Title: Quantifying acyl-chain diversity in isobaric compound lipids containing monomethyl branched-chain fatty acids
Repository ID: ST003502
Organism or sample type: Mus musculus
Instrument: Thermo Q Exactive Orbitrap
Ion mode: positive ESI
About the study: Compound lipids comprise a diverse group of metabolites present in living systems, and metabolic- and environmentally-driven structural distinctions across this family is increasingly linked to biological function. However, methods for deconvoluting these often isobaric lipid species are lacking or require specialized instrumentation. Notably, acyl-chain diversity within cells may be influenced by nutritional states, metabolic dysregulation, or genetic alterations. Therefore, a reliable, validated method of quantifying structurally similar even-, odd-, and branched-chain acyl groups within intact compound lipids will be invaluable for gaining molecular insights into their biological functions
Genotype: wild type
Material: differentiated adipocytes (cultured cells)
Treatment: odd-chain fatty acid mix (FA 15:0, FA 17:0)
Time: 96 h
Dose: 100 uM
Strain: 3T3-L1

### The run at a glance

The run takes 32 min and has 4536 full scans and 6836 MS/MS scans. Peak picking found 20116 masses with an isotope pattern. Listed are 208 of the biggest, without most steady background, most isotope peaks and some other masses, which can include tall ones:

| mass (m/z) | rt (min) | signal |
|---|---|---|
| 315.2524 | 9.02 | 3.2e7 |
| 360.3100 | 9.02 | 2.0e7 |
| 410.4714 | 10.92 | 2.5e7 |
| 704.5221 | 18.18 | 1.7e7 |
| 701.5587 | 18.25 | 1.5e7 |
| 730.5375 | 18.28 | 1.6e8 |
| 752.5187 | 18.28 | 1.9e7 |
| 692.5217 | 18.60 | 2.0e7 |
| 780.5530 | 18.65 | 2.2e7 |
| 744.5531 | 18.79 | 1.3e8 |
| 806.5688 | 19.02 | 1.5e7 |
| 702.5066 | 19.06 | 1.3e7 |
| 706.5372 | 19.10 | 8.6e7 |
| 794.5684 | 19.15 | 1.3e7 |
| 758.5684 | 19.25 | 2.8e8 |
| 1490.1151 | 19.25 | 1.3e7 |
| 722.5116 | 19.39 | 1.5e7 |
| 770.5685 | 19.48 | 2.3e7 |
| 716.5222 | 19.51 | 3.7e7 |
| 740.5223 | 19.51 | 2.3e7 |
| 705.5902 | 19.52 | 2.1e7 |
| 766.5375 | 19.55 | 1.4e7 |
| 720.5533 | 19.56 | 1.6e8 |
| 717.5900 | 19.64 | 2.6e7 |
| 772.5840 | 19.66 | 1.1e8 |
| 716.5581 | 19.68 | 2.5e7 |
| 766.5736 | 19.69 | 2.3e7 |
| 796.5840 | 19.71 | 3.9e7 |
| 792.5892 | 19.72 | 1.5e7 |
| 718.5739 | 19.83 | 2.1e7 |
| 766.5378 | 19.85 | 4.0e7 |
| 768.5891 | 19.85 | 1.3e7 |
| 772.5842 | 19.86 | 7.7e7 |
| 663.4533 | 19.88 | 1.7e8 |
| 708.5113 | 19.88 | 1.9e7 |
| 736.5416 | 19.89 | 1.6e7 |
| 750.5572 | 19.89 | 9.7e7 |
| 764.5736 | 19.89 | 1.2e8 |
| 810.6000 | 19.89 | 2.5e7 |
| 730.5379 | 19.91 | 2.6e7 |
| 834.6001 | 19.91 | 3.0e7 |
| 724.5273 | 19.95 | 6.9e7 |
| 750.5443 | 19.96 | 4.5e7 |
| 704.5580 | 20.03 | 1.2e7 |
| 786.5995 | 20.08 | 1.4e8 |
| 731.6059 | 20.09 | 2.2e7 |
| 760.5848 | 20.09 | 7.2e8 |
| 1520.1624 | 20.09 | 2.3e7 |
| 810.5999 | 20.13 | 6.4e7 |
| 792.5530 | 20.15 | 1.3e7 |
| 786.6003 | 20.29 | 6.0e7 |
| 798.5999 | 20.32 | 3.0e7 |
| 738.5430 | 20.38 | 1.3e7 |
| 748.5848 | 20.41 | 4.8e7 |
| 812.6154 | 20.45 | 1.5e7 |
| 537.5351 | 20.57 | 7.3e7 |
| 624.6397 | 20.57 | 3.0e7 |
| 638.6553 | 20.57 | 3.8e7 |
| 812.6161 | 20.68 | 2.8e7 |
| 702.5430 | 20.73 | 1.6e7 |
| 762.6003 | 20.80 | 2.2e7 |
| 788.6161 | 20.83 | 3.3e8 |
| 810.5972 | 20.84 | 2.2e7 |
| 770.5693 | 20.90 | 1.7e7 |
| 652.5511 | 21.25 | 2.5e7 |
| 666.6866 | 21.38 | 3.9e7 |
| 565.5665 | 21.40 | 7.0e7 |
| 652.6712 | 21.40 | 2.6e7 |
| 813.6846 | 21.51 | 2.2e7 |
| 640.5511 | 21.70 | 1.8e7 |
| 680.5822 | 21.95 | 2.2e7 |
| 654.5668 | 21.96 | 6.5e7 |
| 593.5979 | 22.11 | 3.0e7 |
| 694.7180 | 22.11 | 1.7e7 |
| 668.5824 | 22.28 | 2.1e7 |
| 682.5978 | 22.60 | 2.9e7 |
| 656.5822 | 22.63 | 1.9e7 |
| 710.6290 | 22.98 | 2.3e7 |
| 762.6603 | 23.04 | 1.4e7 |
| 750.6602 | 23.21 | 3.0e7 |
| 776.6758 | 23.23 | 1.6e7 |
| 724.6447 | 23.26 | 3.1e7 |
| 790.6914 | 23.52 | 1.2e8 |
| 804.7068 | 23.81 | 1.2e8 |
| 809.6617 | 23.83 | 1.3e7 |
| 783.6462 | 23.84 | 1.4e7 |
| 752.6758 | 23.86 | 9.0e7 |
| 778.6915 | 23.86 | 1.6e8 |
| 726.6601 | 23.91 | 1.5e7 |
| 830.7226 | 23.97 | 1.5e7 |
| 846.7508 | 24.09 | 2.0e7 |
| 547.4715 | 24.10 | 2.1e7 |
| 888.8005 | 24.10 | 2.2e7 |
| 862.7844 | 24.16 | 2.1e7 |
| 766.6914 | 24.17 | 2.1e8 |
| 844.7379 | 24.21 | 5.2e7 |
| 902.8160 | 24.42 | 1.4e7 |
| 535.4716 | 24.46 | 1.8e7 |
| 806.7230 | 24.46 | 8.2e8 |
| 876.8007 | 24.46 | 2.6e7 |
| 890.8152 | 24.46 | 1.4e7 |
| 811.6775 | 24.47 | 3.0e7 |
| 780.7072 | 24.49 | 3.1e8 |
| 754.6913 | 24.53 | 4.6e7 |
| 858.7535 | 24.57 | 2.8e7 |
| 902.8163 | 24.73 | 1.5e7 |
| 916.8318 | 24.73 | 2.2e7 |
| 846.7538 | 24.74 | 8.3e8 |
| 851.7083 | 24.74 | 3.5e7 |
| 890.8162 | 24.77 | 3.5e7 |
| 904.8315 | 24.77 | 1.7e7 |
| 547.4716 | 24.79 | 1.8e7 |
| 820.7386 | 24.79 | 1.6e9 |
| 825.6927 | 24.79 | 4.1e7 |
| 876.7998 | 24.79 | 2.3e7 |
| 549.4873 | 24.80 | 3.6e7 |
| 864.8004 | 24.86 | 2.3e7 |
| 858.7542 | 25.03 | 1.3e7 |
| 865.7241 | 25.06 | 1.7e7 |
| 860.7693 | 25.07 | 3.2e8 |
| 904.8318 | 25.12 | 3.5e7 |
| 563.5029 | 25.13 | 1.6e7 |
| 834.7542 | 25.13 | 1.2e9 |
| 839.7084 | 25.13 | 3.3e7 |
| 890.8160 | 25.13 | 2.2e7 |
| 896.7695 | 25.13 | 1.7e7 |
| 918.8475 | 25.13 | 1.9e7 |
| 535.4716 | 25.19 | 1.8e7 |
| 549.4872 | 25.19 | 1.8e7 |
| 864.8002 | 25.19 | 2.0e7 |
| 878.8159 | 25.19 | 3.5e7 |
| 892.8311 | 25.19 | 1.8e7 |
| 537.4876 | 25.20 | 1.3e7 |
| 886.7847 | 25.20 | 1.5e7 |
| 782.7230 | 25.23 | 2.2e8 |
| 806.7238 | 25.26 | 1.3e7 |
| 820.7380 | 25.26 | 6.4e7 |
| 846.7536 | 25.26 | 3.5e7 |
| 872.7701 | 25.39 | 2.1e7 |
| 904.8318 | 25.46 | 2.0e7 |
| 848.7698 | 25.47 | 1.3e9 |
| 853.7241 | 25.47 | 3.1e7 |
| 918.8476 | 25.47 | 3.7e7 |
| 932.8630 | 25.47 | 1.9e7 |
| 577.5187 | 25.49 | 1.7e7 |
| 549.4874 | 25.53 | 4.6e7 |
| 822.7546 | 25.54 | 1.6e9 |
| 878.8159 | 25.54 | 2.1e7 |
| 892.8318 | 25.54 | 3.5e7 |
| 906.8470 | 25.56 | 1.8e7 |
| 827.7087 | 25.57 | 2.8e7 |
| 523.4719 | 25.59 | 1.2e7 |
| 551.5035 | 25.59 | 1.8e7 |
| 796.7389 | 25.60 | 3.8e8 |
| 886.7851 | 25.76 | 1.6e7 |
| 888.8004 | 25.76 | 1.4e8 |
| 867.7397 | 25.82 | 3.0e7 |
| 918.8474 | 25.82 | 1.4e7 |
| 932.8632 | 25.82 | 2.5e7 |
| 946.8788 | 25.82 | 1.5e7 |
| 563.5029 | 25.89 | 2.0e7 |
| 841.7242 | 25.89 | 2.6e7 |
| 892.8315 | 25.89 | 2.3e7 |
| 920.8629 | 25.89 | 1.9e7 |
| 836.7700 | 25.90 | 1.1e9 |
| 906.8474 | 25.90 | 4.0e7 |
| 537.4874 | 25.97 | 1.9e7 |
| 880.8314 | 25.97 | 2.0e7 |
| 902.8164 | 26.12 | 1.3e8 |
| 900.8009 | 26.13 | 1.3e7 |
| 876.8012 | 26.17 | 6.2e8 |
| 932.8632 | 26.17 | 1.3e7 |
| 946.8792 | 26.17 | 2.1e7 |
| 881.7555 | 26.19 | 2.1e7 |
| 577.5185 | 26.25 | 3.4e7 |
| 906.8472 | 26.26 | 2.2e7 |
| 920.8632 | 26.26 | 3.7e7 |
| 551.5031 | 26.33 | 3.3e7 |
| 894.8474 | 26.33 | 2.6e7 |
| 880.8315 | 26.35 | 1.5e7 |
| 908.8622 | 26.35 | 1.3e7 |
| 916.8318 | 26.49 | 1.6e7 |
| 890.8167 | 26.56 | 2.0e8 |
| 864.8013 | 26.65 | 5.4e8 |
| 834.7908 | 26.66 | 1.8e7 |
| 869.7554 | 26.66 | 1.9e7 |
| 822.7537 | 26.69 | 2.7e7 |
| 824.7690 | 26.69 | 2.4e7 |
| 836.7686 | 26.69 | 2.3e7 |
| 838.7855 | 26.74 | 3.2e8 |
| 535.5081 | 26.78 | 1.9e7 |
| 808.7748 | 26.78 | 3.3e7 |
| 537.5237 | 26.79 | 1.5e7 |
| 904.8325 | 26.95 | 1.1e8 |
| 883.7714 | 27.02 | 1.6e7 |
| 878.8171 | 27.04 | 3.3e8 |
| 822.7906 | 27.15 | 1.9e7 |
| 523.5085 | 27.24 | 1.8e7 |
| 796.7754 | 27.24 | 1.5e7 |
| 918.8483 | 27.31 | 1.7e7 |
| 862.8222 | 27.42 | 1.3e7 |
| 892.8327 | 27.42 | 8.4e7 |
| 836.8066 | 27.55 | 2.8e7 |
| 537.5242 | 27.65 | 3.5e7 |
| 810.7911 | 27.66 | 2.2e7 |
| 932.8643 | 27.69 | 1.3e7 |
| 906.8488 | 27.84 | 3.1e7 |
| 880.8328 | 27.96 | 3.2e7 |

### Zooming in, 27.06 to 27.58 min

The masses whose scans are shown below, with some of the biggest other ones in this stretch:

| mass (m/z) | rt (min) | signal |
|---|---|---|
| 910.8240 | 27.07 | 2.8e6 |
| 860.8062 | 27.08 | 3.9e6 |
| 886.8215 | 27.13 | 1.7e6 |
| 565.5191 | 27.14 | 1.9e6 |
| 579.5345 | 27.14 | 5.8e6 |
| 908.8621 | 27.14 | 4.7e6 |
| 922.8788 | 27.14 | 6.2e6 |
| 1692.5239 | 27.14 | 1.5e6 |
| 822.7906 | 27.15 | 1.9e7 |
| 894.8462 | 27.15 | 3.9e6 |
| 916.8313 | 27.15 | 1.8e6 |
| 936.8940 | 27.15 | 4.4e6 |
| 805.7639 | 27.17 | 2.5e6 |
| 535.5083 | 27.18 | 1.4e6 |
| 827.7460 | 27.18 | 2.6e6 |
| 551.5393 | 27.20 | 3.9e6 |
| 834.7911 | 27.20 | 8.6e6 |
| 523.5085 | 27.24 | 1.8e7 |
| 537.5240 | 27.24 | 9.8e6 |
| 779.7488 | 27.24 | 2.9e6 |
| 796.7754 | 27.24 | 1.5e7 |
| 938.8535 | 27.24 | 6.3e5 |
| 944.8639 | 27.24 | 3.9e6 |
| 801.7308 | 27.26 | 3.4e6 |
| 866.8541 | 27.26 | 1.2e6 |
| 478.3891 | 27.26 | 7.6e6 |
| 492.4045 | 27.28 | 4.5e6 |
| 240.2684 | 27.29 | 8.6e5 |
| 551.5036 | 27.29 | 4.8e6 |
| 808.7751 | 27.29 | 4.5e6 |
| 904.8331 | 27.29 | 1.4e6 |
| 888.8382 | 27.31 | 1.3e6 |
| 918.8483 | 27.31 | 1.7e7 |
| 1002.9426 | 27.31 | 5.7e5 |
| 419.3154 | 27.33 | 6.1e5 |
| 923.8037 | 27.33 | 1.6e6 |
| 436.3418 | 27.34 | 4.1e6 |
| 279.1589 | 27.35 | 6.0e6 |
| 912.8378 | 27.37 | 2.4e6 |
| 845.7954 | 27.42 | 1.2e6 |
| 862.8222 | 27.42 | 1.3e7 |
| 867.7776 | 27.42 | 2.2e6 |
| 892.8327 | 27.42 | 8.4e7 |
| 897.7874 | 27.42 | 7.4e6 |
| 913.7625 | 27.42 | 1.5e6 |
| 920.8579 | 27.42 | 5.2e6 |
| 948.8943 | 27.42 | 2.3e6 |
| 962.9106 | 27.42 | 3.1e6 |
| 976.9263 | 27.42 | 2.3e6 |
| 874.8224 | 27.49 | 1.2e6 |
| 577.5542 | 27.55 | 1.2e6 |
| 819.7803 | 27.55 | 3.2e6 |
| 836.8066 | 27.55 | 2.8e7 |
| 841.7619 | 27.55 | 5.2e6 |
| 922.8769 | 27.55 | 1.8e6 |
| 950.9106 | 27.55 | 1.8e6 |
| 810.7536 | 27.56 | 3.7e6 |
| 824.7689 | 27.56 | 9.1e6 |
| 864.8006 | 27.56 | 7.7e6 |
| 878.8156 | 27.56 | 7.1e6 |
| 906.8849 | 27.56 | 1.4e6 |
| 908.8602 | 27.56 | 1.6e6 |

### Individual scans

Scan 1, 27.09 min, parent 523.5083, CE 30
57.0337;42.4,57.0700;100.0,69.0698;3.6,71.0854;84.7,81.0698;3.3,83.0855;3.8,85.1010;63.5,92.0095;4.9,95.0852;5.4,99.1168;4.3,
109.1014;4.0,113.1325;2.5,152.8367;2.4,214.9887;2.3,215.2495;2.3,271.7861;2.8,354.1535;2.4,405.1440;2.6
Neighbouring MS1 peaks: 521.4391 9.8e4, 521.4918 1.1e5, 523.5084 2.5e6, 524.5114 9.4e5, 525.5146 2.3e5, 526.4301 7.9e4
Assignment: Tentative composition C34H67O3+.
Annotated peaks:
  57.0337 C3H5O+
  57.0700 C4H9+
  71.0854 C5H11+
  85.1010 C6H13+
  95.0852 C7H11+
  99.1168 C7H15+

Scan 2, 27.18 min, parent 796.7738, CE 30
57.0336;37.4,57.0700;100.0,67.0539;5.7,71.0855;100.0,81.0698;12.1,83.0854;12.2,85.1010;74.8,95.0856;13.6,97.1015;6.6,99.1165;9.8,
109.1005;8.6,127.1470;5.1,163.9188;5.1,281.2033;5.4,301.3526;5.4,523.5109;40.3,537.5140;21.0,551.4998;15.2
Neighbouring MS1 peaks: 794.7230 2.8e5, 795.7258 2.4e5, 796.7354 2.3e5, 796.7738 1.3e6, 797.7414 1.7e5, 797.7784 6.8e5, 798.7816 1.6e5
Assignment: Ion C50H102NO5+, likely [M+NH4]+ of C50H98O5; structure open. Class: Glycerolipids.
Annotated peaks:
  57.0336 C3H5O+
  57.0700 C4H9+
  67.0539 C5H7+
  71.0855 C5H11+
  81.0698 C6H9+
  83.0854 C6H11+
  85.1010 C6H13+
  95.0856 C7H11+
  97.1015 C7H13+
  99.1165 C7H15+
  109.1005 C8H13+
  127.1470 C9H19+

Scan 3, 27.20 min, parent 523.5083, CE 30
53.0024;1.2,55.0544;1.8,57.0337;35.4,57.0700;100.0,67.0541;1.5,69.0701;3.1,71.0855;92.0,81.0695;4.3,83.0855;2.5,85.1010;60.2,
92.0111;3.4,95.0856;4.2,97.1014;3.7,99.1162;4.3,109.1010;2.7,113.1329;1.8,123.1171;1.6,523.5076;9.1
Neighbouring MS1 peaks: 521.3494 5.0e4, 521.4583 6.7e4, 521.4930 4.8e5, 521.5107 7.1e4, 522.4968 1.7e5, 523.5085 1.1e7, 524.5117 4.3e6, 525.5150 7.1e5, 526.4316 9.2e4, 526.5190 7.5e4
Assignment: Tentative composition C34H67O3+.
Annotated peaks:
  57.0337 C3H5O+
  57.0700 C4H9+
  71.0855 C5H11+
  81.0695 C6H9+
  85.1010 C6H13+
  95.0856 C7H11+
  99.1162 C7H15+
  523.5076 C34H67O3+ (precursor)

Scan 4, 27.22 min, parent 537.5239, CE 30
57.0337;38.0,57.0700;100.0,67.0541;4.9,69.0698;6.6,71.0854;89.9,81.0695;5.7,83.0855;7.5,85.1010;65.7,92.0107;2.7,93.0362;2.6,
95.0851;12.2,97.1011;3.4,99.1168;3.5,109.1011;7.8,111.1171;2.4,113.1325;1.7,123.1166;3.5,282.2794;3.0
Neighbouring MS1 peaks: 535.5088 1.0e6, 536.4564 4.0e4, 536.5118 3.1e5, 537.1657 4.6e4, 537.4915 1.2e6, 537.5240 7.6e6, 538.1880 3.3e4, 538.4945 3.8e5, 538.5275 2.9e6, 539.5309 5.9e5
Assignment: Tentative composition C35H69O3+.
Annotated peaks:
  57.0337 C3H5O+
  57.0700 C4H9+
  67.0541 C5H7+
  69.0698 C5H9+
  71.0854 C5H11+
  81.0695 C6H9+
  83.0855 C6H11+
  85.1010 C6H13+
  95.0851 C7H11+
  109.1011 C8H13+

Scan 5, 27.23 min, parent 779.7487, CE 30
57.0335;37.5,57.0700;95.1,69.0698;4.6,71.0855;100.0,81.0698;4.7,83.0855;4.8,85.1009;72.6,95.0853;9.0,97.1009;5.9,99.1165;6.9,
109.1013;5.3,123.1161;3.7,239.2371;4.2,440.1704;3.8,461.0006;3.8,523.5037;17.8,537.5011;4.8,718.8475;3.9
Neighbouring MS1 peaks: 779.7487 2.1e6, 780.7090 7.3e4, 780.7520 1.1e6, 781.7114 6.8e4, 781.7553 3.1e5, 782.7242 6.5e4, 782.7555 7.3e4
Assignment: Appears at about the same time as scan 2, and the two masses fit one molecule, C50H98O5, as [M+NH4]+ there and [M+H]+ here. The ion is then C50H99O5+.
Annotated peaks:
  57.0335 C3H5O+
  57.0700 C4H9+
  69.0698 C5H9+
  71.0855 C5H11+
  81.0698 C6H9+
  83.0855 C6H11+
  85.1009 C6H13+
  95.0853 C7H11+
  97.1009 C7H13+
  99.1165 C7H15+
  109.1013 C8H13+
  239.2371 C16H31O+

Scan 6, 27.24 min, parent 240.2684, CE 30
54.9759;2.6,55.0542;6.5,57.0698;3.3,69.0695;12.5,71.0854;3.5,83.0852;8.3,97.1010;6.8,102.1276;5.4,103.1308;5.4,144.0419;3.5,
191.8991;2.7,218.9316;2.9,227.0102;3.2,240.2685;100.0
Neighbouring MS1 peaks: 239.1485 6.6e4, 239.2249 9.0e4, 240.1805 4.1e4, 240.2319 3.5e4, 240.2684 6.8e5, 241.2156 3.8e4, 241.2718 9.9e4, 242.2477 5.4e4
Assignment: Ion C16H34N+, likely [M+H]+ of C16H33N; structure open.
Annotated peaks:
  55.0542 C4H7+
  57.0698 C4H9+
  69.0695 C5H9+
  71.0854 C5H11+
  83.0852 C6H11+
  97.1010 C7H13+
  102.1276 C6H16N+
  240.2685 C16H34N+ (precursor)
Structure candidates for C16H33N [M+H]+, most likely first:
  2-decyl-6-methylpiperidine, CCCCCCCCCCC1CCCC(C)N1: 0.24
  hexadec-7-en-1-amine, CCCCCCCCC=CCCCCCCN: 0.09
  something else: 0.67

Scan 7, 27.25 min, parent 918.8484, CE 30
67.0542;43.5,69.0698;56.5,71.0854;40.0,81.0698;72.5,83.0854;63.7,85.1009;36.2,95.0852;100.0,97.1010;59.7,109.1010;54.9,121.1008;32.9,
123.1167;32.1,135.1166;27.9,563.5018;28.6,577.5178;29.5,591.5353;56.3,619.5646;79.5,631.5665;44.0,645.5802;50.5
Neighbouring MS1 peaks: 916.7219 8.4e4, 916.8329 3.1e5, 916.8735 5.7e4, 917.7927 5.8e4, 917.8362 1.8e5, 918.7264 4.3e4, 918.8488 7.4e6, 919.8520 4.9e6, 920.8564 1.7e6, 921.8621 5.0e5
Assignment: The ion is C58H112NO6+. Class: Glycerolipids.
Annotated peaks:
  67.0542 C5H7+
  69.0698 C5H9+
  71.0854 C5H11+
  81.0698 C6H9+
  83.0854 C6H11+
  85.1009 C6H13+
  95.0852 C7H11+
  97.1010 C7H13+
  109.1010 C8H13+
  121.1008 C9H13+
  123.1167 C9H15+
  135.1166 C10H15+
  563.5018 C36H67O4+
  577.5178 C37H69O4+
  591.5353 C38H71O4+
  619.5646 C40H75O4+
  631.5665 C41H75O4+
  645.5802 C42H77O4+

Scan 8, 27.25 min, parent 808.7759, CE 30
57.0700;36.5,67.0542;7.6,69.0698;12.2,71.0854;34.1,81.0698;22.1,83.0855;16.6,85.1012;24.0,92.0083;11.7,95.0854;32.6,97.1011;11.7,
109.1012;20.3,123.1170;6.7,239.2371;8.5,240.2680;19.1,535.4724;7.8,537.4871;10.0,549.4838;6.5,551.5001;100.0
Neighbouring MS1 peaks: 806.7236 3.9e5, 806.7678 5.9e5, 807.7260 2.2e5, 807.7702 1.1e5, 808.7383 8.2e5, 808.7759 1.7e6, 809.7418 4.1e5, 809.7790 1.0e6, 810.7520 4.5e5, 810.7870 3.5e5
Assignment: Tentative composition C51H102NO5+.
Annotated peaks:
  57.0700 C4H9+
  67.0542 C5H7+
  69.0698 C5H9+
  71.0854 C5H11+
  81.0698 C6H9+
  83.0855 C6H11+
  85.1012 C6H13+
  95.0854 C7H11+
  97.1011 C7H13+
  109.1012 C8H13+
  123.1170 C9H15+
  239.2371 C16H31O+
  240.2680 C16H34N+
  537.4871 C34H65O4+

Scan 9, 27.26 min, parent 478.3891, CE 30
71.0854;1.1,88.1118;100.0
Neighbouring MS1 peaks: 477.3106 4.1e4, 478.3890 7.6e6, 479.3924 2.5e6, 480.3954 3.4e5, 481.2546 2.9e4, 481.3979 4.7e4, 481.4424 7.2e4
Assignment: Tentative composition C29H52NO4+.
Annotated peaks:
  88.1118 C5H14N+

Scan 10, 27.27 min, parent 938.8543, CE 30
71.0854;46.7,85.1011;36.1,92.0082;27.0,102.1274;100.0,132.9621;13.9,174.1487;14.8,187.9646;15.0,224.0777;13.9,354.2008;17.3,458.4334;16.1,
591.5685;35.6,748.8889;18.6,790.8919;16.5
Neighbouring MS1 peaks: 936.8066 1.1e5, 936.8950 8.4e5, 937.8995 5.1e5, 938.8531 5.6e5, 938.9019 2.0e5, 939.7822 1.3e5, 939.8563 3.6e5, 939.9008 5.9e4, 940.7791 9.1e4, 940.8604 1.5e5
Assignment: Tentative composition C61H112NO5+. This ion alone may not settle the call.
Annotated peaks:
  71.0854 C5H11+
  85.1011 C6H13+
  102.1274 C6H16N+
  174.1487 C9H20NO2+
  458.4334 C31H56NO+
  591.5685 C39H75O3+

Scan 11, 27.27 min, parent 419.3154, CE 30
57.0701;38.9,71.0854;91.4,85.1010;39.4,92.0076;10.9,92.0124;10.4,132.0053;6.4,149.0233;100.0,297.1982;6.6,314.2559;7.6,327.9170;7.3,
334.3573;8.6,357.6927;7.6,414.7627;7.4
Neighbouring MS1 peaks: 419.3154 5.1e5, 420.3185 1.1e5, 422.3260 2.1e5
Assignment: Ion C26H43O4+, likely [M+H]+ of C26H42O4; structure open.
Annotated peaks:
  57.0701 C4H9+
  71.0854 C5H11+
  85.1010 C6H13+
  149.0233 C8H5O3+

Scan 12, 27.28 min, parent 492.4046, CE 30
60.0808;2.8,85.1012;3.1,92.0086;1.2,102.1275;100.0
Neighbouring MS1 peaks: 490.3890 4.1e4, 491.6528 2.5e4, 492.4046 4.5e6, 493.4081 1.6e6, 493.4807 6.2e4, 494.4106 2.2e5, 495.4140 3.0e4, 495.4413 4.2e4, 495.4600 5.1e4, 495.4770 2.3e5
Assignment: Tentative composition C30H54NO4+.

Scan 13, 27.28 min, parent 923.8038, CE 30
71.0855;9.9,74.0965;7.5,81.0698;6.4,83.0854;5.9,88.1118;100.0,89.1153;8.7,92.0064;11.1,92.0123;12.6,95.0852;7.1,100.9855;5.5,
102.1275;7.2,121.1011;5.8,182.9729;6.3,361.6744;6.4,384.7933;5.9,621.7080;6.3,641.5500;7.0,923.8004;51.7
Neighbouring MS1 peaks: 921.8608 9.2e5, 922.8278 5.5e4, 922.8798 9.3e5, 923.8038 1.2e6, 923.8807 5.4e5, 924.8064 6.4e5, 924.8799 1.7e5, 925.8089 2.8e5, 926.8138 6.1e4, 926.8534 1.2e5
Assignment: The ion is C58H108NaO6+. This ion alone may not settle the call. Much of the strong signal is not assigned to this ion.

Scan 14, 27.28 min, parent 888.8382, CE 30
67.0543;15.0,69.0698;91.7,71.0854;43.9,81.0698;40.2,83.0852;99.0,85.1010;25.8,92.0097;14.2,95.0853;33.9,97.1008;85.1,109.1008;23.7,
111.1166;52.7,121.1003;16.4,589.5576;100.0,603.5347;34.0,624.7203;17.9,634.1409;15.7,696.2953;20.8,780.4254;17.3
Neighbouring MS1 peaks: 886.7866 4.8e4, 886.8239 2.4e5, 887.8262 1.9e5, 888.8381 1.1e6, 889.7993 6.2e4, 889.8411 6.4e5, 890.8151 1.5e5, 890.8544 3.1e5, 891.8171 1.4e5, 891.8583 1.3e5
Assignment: The ion is C57H110NO5+. Class: Glycerolipids.
Annotated peaks:
  67.0543 C5H7+
  69.0698 C5H9+
  71.0854 C5H11+
  81.0698 C6H9+
  83.0852 C6H11+
  85.1010 C6H13+
  95.0853 C7H11+
  97.1008 C7H13+
  109.1008 C8H13+
  111.1166 C8H15+
  121.1003 C9H13+
  603.5347 C39H71O4+

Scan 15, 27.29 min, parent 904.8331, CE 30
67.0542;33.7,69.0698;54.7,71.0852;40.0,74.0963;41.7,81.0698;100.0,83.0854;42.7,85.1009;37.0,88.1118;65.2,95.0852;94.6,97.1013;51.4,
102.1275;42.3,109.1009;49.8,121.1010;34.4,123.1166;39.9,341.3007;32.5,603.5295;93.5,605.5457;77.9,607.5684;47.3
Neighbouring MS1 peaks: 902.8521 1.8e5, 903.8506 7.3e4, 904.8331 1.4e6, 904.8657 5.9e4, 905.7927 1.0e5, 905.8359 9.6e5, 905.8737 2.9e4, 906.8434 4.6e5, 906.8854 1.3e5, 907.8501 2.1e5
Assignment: The ion is C57H110NO6+.
Annotated peaks:
  67.0542 C5H7+
  69.0698 C5H9+
  71.0852 C5H11+
  81.0698 C6H9+
  83.0854 C6H11+
  85.1009 C6H13+
  95.0852 C7H11+
  97.1013 C7H13+
  109.1009 C8H13+
  121.1010 C9H13+
  123.1166 C9H15+

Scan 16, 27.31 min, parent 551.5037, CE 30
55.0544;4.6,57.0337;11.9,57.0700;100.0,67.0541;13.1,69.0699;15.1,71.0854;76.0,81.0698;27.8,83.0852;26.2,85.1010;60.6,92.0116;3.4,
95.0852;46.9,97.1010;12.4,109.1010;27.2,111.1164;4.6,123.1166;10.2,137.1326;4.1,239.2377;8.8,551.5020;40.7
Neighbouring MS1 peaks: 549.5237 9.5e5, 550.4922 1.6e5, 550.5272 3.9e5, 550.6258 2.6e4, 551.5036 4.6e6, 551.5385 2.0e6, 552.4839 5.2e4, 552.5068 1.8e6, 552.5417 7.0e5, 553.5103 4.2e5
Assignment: The ion is C35H67O4+. Class: Glycerolipids.
Annotated peaks:
  55.0544 C4H7+
  57.0337 C3H5O+
  57.0700 C4H9+
  67.0541 C5H7+
  69.0699 C5H9+
  71.0854 C5H11+
  81.0698 C6H9+
  83.0852 C6H11+
  85.1010 C6H13+
  95.0852 C7H11+
  97.1010 C7H13+
  109.1010 C8H13+
  111.1164 C8H15+
  123.1166 C9H15+
  137.1326 C10H17+
  551.5020 C35H67O4+ (precursor)

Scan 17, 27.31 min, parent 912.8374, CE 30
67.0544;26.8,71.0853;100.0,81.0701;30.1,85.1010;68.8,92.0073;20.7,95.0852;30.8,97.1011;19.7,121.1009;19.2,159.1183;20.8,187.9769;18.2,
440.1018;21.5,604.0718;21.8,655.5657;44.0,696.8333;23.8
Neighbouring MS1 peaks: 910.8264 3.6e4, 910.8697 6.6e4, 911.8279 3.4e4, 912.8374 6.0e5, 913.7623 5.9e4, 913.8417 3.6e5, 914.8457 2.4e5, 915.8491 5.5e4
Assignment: The ion is C59H110NO5+. This ion alone may not settle the call.
Annotated peaks:
  67.0544 C5H7+
  71.0853 C5H11+
  81.0701 C6H9+
  85.1010 C6H13+
  95.0852 C7H11+
  97.1011 C7H13+
  121.1009 C9H13+
  655.5657 C43H75O4+

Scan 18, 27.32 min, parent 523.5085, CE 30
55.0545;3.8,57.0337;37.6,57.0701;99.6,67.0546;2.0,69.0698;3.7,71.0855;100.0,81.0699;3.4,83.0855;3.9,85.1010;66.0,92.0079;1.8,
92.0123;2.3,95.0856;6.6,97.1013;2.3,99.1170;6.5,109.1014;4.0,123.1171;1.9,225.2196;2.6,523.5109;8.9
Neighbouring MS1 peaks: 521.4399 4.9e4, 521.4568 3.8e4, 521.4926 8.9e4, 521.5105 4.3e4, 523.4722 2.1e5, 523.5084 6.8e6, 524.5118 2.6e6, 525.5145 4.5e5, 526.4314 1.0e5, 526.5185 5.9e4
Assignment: Tentative composition C34H67O3+.
Annotated peaks:
  57.0337 C3H5O+
  57.0701 C4H9+
  71.0855 C5H11+
  85.1010 C6H13+
  95.0856 C7H11+
  99.1170 C7H15+
  523.5109 C34H67O3+ (precursor)

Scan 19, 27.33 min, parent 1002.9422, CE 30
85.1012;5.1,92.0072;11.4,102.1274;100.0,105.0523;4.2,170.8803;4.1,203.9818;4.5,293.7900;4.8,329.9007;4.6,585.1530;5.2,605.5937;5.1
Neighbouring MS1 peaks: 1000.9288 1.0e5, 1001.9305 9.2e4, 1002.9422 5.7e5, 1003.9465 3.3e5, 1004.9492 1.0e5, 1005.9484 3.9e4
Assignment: Tentative composition C64H124NO6+.
Annotated peaks:
  85.1012 C6H13+

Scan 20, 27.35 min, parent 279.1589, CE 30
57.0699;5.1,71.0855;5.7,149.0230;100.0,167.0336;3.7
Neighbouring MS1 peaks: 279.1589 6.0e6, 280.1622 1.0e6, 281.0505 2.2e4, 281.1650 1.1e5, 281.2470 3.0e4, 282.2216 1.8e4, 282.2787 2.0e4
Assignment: Tentatively MEHP, CCCCC(CC)COC(=O)c1ccccc1C(=O)O (C16H22O4, [M+H]+).
Annotated peaks:
  57.0699 C4H9+
  71.0855 C5H11+
  149.0230 C8H5O3+
Structure candidates for C16H22O4 [M+H]+, most likely first:
  MEHP, CCCCC(CC)COC(=O)c1ccccc1C(=O)O: 0.66
  Octyl hydrogen phthalate, CCCCCCCCOC(=O)c1ccccc1C(=O)O: 0.04
  something else: 0.30

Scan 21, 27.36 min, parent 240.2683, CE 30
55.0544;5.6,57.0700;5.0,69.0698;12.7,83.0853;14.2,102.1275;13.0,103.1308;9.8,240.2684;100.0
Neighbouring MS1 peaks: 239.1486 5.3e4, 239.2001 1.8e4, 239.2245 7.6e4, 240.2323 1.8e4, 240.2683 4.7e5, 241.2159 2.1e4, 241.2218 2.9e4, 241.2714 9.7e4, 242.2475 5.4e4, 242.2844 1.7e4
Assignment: The ion is C16H34N+.
Annotated peaks:
  55.0544 C4H7+
  57.0700 C4H9+
  69.0698 C5H9+
  83.0853 C6H11+
  102.1275 C6H16N+
  240.2684 C16H34N+ (precursor)

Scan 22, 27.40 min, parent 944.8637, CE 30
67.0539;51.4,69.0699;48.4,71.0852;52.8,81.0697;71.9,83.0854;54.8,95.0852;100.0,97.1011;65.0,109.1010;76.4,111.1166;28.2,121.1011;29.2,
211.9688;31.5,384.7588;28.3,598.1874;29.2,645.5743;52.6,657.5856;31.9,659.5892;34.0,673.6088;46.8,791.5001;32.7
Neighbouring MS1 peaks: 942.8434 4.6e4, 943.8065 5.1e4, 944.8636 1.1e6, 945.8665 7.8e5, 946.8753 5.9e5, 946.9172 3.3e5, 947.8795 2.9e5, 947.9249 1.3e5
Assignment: The ion is C60H114NO6+.
Annotated peaks:
  67.0539 C5H7+
  69.0699 C5H9+
  71.0852 C5H11+
  81.0697 C6H9+
  83.0854 C6H11+
  95.0852 C7H11+
  97.1011 C7H13+
  109.1010 C8H13+
  111.1166 C8H15+
  121.1011 C9H13+

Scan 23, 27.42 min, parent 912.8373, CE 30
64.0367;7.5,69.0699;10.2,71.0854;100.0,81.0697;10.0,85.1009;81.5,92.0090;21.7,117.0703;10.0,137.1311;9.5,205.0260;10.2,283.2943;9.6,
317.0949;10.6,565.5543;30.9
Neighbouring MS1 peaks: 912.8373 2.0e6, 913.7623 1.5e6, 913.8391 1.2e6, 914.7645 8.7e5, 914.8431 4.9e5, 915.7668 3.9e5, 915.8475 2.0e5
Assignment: Tentative composition C59H110NO5+. This ion alone may not settle the call.
Annotated peaks:
  69.0699 C5H9+
  71.0854 C5H11+
  81.0697 C6H9+
  85.1009 C6H13+
  117.0703 C9H9+
  565.5543 C37H73O3+

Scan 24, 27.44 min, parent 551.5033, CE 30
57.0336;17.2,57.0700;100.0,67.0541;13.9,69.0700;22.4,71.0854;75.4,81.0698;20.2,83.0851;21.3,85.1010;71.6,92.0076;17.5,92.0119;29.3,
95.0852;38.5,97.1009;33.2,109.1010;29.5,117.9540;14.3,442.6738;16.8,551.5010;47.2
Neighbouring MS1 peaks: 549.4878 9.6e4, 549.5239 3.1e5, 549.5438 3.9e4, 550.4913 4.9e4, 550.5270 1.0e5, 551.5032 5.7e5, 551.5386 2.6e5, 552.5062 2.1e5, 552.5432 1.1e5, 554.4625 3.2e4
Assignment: The ion is C35H67O4+.
Annotated peaks:
  57.0336 C3H5O+
  57.0700 C4H9+
  67.0541 C5H7+
  69.0700 C5H9+
  71.0854 C5H11+
  81.0698 C6H9+
  83.0851 C6H11+
  85.1010 C6H13+
  95.0852 C7H11+
  97.1009 C7H13+
  109.1010 C8H13+
  551.5010 C35H67O4+ (precursor)

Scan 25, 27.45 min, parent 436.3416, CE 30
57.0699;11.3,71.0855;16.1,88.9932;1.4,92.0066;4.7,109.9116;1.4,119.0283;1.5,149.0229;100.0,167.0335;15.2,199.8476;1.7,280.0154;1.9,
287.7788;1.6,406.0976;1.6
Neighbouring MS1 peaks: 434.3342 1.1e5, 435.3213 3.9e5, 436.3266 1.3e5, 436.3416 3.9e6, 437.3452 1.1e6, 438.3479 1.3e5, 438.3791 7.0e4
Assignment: Ion C26H46NO4+, likely [M+NH4]+ of C26H42O4; structure open. Class: Benzene and substituted derivatives.
Annotated peaks:
  57.0699 C4H9+
  71.0855 C5H11+
  149.0229 C8H5O3+
  167.0335 C8H7O4+
Structure candidates for C26H42O4 [M+NH4]+, most likely first:
  Dinonyl phthalate, CCCCCCCCCOC(=O)c1ccccc1C(=O)OCCCCCCCCC: 0.11
  Octyl decyl phthalate, CCCCCCCCCCOC(=O)c1ccccc1C(=O)OCCCCCCCC: 0.05
  1-O-heptyl 2-O-undecyl benzene-1,2-dicarboxylate, CCCCCCCCCCCOC(=O)c1ccccc1C(=O)OCCCCCCC: 0.04
  bis(2-ethylheptyl) benzene-1,2-dicarboxylate, CCCCCC(CC)COC(=O)c1ccccc1C(=O)OCC(CC)CCCCC: 0.03
  something else: 0.77

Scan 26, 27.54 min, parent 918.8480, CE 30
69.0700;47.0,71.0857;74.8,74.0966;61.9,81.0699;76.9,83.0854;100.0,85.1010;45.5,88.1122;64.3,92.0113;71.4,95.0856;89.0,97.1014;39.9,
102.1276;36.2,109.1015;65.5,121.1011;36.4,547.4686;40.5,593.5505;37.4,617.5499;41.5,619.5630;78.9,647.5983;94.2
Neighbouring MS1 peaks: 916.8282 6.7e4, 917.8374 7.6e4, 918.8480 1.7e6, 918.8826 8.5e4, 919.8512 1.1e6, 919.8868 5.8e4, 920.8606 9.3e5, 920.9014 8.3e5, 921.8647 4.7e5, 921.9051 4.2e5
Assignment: The ion is C58H112NO6+. Class: Glycerolipids.
Annotated peaks:
  69.0700 C5H9+
  71.0857 C5H11+
  81.0699 C6H9+
  83.0854 C6H11+
  85.1010 C6H13+
  95.0856 C7H11+
  97.1014 C7H13+
  109.1015 C8H13+
  121.1011 C9H13+
  593.5505 C38H73O4+
  617.5499 C40H73O4+
  619.5630 C40H75O4+

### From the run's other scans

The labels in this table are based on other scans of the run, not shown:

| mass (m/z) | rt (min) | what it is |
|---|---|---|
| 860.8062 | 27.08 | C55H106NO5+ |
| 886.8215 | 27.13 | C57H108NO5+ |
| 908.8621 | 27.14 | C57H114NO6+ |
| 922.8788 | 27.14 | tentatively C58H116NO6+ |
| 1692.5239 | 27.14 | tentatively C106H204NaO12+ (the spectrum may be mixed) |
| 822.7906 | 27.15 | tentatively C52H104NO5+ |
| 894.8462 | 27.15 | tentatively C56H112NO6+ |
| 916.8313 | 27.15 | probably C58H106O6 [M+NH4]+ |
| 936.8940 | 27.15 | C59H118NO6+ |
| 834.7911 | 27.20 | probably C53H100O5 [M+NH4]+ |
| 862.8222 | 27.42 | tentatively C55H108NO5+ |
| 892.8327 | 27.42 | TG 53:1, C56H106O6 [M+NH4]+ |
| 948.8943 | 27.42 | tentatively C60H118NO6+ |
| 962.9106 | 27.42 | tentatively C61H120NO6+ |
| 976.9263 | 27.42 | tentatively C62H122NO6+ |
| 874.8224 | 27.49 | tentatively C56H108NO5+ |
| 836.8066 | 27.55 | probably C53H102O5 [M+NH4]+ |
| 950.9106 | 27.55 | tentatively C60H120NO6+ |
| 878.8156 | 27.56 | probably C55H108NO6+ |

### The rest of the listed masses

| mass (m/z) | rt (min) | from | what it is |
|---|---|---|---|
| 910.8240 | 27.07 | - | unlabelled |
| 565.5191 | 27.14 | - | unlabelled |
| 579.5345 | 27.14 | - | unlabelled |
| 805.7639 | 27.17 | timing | probably [M+H]+ of the molecule that gives 822.7906 (tentatively C52H100O5) |
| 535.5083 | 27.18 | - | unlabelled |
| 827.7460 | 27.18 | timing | probably [M+Na]+ of the molecule that gives 822.7906 (tentatively C52H100O5) |
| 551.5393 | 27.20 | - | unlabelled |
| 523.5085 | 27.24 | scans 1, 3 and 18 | tentatively C34H67O3+ |
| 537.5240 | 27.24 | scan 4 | tentatively C35H69O3+ |
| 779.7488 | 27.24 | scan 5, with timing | probably [M+H]+ of the molecule that gives 796.7754 (C50H98O5) |
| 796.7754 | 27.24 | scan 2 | probably C50H98O5 [M+NH4]+ |
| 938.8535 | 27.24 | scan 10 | tentatively C61H112NO5+ |
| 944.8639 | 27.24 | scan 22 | C60H114NO6+ |
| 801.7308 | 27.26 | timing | probably [M+Na]+ of the molecule that gives 796.7754 (C50H98O5) |
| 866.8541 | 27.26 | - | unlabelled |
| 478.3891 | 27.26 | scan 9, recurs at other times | tentatively C29H52NO4+ (perhaps background, or a peak's tail) |
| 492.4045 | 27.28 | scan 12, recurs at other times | tentatively C30H54NO4+ (perhaps background, or a peak's tail) |
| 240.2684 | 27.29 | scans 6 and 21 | probably C16H33N [M+H]+ |
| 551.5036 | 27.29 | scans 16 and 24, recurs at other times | C35H67O4+ (perhaps background, or a peak's tail) |
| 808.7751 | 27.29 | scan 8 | tentatively C51H102NO5+ |
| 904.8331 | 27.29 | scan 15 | C57H110NO6+ |
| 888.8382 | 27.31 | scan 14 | C57H110NO5+ |
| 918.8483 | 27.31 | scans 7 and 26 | C58H112NO6+ |
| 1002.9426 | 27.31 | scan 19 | tentatively C64H124NO6+ |
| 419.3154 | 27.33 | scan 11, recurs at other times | probably C26H42O4 [M+H]+ (perhaps background, or a peak's tail) |
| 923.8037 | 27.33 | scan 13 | probably C58H108NaO6+ (the spectrum may be mixed) |
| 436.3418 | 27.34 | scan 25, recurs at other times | probably C26H42O4 [M+NH4]+ (perhaps background, or a peak's tail) |
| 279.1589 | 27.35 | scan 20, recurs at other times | tentatively MEHP, C16H22O4 [M+H]+, usually a lab contaminant (perhaps background, or a peak's tail) |
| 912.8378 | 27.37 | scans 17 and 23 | probably C59H110NO5+ |
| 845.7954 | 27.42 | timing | probably [M+H]+ of the molecule that gives 862.8222 (tentatively C55H104O5) |
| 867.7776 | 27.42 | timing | probably [M+Na]+ of the molecule that gives 862.8222 (tentatively C55H104O5) |
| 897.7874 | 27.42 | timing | probably [M+Na]+ of the molecule that gives 892.8327 (TG 53:1) |
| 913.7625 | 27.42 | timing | probably [M+K]+ of the molecule that gives 892.8327 (TG 53:1) |
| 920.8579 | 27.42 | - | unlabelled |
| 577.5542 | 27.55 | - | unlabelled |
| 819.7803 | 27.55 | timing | probably [M+H]+ of the molecule that gives 836.8066 (C53H102O5) |
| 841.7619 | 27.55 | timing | probably [M+Na]+ of the molecule that gives 836.8066 (C53H102O5) |
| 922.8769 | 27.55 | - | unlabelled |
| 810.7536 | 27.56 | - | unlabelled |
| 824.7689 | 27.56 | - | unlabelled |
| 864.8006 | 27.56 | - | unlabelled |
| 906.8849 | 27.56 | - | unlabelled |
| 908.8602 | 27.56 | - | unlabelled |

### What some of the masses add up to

- At 27.15 min, 3 masses probably come from one molecule, C52H100O5: 822.7906 [M+NH4]+, 805.7639 [M+H]+ and 827.7460 [M+Na]+.
- At 27.24 min, 3 masses probably come from one molecule, C50H98O5: 796.7754 [M+NH4]+, 779.7488 [M+H]+ and 801.7308 [M+Na]+.
- At 27.42 min, 3 masses probably come from one molecule, TG 53:1 (C56H106O6): 892.8327 [M+NH4]+, 897.7874 [M+Na]+ and 913.7625 [M+K]+.
- At 27.42 min, 3 masses probably come from one molecule, C55H104O5: 862.8222 [M+NH4]+, 845.7954 [M+H]+ and 867.7776 [M+Na]+.
- At 27.55 min, 3 masses probably come from one molecule, C53H102O5: 836.8066 [M+NH4]+, 819.7803 [M+H]+ and 841.7619 [M+Na]+.